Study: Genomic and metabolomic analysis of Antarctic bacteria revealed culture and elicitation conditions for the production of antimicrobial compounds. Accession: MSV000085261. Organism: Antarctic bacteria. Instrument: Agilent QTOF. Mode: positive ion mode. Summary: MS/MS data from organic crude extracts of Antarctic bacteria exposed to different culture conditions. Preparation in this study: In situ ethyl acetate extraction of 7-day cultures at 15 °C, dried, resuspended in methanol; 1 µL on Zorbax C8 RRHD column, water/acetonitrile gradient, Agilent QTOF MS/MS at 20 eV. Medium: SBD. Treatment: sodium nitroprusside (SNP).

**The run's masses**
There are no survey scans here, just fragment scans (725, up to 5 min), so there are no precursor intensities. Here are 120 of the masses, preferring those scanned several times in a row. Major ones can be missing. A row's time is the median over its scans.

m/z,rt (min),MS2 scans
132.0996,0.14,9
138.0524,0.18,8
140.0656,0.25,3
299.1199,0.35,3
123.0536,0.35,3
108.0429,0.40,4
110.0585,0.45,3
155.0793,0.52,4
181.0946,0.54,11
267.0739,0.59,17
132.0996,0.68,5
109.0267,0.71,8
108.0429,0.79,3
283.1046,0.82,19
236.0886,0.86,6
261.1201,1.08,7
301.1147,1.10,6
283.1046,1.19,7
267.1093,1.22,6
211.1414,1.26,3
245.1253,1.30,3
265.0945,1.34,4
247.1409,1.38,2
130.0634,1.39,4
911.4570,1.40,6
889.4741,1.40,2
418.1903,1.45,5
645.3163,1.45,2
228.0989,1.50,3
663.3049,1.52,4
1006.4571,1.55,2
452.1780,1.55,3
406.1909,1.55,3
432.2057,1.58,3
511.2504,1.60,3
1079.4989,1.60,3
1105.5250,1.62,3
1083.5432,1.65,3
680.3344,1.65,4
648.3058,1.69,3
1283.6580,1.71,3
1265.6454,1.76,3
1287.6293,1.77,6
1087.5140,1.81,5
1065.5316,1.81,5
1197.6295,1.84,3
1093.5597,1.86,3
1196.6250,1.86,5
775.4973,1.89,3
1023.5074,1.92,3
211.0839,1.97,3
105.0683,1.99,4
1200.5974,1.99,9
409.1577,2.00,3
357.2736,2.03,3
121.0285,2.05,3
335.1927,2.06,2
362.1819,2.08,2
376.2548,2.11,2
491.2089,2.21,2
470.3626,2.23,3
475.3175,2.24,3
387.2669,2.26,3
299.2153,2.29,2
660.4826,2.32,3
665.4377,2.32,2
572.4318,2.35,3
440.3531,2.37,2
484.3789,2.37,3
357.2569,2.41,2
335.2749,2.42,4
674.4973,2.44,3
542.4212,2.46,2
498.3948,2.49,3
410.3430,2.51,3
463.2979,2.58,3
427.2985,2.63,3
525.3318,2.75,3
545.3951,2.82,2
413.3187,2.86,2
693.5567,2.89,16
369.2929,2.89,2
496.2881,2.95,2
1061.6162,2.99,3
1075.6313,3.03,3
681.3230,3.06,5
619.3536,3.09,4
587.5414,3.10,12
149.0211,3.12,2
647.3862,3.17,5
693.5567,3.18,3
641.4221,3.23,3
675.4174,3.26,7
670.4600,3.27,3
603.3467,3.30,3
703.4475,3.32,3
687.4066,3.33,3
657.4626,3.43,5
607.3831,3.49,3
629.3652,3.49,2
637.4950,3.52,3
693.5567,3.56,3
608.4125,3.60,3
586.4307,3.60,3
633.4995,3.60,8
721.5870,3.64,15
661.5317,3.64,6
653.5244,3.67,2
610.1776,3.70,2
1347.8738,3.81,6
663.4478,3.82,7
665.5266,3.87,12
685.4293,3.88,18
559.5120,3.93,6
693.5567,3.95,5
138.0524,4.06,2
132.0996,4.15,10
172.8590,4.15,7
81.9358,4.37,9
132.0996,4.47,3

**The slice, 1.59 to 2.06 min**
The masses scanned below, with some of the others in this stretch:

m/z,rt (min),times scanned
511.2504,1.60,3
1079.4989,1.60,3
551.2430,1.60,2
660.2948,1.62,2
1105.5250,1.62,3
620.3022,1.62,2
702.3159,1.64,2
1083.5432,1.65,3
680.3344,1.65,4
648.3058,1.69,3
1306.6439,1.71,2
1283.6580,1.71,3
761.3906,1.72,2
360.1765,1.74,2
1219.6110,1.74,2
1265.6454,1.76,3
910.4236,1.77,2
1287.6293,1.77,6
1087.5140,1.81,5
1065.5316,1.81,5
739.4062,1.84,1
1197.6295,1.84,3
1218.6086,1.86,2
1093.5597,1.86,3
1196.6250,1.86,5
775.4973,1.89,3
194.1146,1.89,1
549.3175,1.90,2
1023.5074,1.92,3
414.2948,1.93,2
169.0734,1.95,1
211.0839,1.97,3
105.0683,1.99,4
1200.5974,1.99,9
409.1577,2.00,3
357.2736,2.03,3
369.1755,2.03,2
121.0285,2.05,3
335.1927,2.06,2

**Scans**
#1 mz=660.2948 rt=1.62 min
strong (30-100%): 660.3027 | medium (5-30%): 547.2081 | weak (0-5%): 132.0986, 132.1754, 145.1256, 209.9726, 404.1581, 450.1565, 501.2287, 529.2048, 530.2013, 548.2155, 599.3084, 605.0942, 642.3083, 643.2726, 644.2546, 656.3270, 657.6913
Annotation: Tentatively CC(C)CC(N)C(=O)N1CCCC1C(=O)NC(Cc1ccccc1)C(=O)NC(Cc1ccccc1)C(=O)NC(CC(=O)O)C(=O)O or a related isomer (C33H43N5O8, [M+Na]+).
Fragment ions:
- 660.3027 C33H43N5NaO8+ precursor
- 643.2726 C33H40N4NaO8+ (loss of NH3)

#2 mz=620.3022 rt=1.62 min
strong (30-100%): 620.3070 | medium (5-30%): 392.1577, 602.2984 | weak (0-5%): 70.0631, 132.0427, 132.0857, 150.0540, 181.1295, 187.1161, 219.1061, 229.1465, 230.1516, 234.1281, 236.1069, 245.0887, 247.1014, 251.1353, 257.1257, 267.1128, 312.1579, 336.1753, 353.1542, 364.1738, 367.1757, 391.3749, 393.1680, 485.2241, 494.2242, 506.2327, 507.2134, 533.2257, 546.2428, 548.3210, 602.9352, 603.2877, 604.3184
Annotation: Best ion formula, uncertain: C31H43N5NaO7+.
Ranked candidates for C31H43N5O7 [M+Na]+:
- CCCCCOC(=O)N1CCN(C(=O)C(CCC(=O)O)NC(=O)c2cc(N(C)CCOC)cc(-c3ccccc3)n2)CC1: 0.21
- other: 0.79
Fragment ions:
- 620.3070 C31H43N5NaO7+ precursor
- 602.2984 C31H41N5NaO6+ (loss of H2O)
- 533.2257 C28H34N2NaO7+ (loss of C3H9N3)
- 506.2327 C25H33N5NaO5+ (loss of C6H10O2)
- 236.1069 C16H14NO+
- 234.1281 C17H16N+
- 187.1161 C5H16N4NaO2+
- 150.0540 C8H8NO2+

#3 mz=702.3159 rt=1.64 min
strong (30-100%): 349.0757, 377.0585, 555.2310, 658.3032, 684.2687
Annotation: Best ion formula, uncertain: C34H45N7NaO8+. This ion alone may not settle the call.

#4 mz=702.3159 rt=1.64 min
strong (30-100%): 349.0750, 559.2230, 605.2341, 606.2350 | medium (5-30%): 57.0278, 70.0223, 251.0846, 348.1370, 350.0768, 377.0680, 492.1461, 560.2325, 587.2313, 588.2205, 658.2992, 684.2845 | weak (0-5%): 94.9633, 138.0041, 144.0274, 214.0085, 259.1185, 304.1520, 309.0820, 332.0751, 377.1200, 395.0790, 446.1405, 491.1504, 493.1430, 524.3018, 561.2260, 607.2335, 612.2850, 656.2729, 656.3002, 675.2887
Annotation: Best ion formula, uncertain: C34H45N7NaO8+. This ion alone may not settle the call.

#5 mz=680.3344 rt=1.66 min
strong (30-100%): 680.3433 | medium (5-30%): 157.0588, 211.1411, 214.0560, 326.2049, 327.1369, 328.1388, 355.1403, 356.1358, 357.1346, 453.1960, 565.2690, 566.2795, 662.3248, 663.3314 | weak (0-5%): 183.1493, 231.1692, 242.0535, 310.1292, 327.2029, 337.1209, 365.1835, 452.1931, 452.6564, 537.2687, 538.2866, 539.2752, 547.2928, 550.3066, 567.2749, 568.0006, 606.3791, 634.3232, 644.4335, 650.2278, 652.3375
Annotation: Best ion formula, uncertain: C34H46N7O8+.
Fragment ions:
- 680.3433 C34H46N7O8+ precursor
- 662.3248 C34H44N7O7+ (loss of H2O)
- 565.2690 C30H37N4O7+ (loss of C4H9N3O)
- 547.2928 C31H39N4O5+ (loss of C3H7N3O3)
- 452.1931 C23H26N5O5+
- 231.1692 C11H23N2O3+
- 211.1411 C6H19N4O4+
- 183.1493 C10H19N2O+

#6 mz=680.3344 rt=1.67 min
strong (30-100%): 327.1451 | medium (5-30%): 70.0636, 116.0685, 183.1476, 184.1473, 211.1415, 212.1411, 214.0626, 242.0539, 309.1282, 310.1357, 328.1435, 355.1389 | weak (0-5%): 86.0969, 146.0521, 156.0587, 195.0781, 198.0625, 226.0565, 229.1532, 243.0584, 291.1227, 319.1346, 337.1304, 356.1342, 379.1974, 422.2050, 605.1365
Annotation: Best ion formula, uncertain: C34H46N7O8+.
Fragment ions:
- 212.1411 C15H18N+
- 198.0625 C6H8N5O3+
- 183.1476 C10H19N2O+
- 70.0636 C4H8N+

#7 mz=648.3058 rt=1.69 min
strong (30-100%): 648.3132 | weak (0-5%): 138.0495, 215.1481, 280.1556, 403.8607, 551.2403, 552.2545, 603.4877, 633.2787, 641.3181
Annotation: Likely formula C31H43N7O7 ([M+Na]+, ion C31H43N7NaO7+). This ion alone may not settle the call.

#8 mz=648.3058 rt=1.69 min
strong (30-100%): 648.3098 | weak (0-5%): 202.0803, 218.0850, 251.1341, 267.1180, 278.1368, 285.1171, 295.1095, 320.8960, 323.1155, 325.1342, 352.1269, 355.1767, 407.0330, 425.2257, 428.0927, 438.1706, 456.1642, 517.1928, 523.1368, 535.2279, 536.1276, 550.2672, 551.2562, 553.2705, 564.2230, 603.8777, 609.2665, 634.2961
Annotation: Best ion formula, uncertain: C31H43N7NaO7+. This ion alone may not settle the call.
Fragment ions:
- 648.3098 C31H43N7NaO7+ precursor
- 634.2961 C30H41N7NaO7+ (loss of CH2)
- 407.0330 C15H8N6NaO7+

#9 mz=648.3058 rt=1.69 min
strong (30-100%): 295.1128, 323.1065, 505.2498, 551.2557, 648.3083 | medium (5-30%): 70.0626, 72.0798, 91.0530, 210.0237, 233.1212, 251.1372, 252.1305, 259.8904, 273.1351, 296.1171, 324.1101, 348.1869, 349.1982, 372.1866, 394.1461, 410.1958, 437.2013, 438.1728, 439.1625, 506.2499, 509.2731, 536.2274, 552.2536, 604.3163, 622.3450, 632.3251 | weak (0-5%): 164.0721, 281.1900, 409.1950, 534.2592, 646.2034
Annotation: Best ion formula, uncertain: C31H43N7NaO7+. This ion alone may not settle the call.
Fragment ions:
- 648.3083 C31H43N7NaO7+ precursor
- 604.3163 C30H43N7NaO5+ (loss of CO2)
- 233.1212 C6H18N4NaO4+
- 72.0798 C4H10N+

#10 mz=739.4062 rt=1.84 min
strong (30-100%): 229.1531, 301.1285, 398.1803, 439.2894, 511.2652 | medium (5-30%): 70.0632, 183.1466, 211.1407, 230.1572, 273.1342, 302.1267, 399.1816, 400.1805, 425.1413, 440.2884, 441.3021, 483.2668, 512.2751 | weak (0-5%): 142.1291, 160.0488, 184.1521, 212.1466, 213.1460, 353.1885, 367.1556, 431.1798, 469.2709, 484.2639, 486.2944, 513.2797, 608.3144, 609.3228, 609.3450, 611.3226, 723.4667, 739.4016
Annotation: Best ion formula, uncertain: C37H55N8O8+. This scan alone may not settle the call.

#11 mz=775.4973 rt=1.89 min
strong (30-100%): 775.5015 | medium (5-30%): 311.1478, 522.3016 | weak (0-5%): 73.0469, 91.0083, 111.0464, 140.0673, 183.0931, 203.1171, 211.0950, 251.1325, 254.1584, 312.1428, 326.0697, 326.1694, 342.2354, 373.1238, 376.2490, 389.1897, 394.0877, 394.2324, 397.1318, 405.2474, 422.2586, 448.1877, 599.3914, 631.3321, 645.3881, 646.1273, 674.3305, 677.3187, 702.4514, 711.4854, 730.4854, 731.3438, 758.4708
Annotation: Mass differences fit NH3 to 758.4708, CH2O2 + H2O to 711.4854.

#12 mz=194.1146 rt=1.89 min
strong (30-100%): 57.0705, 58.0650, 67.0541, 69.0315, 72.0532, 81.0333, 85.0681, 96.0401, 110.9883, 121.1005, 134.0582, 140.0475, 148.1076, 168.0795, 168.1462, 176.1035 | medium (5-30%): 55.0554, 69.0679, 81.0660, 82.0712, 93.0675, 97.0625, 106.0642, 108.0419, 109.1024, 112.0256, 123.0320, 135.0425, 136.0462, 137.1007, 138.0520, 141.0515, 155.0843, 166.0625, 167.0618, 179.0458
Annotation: Mass differences fit H2O to 176.1035, C4H8 to 138.0520, C3H9N to 135.0425. Low-mass fragments fit 109.1024 C8H13+, 67.0541 C5H7+, 58.0650 C3H8N+, 57.0705 C4H9+, 55.0554 C4H7+. Ranked ion formulas (unconfirmed): C9H17NNaO2+ 0.08.

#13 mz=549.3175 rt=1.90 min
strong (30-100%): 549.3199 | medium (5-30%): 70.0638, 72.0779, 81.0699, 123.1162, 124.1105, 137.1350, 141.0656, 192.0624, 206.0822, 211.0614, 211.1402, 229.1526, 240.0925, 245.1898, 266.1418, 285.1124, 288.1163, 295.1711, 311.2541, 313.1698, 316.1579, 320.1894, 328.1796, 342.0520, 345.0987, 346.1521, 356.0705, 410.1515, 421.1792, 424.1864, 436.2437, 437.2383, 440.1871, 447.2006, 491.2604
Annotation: Low-mass fragments fit 81.0699 C6H9+, 70.0638 C4H8N+.

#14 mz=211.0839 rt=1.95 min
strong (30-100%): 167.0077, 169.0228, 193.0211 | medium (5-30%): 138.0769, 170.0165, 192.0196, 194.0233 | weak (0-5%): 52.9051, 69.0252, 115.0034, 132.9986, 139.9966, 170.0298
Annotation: Best ion formula, uncertain: C13H11N2O+. This scan alone may not settle the call.

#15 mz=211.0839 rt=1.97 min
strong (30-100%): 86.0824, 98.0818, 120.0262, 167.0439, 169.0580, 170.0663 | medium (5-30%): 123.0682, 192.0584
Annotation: Best ion formula, uncertain: C13H11N2O+. This scan alone may not settle the call.

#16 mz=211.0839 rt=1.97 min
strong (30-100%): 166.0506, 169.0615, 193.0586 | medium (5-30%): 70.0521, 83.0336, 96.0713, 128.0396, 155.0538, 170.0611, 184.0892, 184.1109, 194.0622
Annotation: Best ion formula, uncertain: C13H11N2O+. This scan alone may not settle the call. Much of the strong signal is not assigned to this ion.

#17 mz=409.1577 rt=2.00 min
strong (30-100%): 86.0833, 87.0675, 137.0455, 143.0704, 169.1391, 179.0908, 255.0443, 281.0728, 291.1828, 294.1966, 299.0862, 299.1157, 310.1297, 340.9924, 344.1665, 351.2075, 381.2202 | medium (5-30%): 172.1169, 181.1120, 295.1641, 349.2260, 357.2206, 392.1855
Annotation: Best ion formula, uncertain: C22H26NaO6+. This scan alone may not settle the call.

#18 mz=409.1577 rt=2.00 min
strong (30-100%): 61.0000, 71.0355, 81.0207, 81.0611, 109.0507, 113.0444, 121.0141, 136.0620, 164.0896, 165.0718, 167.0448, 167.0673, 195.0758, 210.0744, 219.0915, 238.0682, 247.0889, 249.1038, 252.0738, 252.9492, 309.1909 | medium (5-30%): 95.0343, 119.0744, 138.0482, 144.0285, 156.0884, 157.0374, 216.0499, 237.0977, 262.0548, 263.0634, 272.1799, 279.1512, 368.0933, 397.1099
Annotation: Best ion formula, uncertain: C22H26NaO6+. This scan alone may not settle the call. Much of the strong signal is not assigned to this ion.

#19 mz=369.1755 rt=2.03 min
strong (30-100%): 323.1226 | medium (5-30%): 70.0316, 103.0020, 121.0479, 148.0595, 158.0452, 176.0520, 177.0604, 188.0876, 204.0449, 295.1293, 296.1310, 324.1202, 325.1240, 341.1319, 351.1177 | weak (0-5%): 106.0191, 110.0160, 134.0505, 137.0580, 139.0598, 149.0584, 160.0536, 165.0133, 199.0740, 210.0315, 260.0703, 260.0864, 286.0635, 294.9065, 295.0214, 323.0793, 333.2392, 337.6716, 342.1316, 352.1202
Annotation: Mass differences fit C2H7N to 324.1202. Low-mass fragments fit 103.0020 C3H3O4+.

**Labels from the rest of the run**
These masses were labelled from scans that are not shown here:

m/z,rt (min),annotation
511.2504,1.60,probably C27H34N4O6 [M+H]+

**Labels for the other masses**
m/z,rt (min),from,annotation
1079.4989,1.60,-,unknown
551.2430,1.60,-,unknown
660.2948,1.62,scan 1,"tentatively CC(C)CC(N)C(=O)N1CCCC1C(=O)NC(Cc1ccccc1)C(=O)NC(Cc1ccccc1)C(=O)NC(CC(=O)O)C(=O)O or an isomer, C33H43N5O8 [M+Na]+"
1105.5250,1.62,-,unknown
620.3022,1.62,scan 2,tentatively C31H43N5NaO7+
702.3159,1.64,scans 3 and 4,tentatively C34H45N7NaO8+
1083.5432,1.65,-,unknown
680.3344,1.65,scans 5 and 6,tentatively C34H46N7O8+
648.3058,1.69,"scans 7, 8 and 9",probably C31H43N7O7 [M+Na]+
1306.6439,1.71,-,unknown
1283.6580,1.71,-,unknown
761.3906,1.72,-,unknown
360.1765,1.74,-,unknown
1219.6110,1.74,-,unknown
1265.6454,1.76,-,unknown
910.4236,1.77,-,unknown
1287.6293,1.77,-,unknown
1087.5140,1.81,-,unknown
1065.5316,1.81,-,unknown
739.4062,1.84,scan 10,tentatively C37H55N8O8+
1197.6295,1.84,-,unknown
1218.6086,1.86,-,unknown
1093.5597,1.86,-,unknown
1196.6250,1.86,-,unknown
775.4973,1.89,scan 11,unknown
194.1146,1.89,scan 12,unknown
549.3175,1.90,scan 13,unknown
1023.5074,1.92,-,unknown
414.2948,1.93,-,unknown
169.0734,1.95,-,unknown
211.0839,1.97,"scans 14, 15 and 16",tentatively C13H11N2O+
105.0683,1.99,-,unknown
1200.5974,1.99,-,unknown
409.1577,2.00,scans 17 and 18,tentatively C22H26NaO6+
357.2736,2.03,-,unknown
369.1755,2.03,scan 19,unknown
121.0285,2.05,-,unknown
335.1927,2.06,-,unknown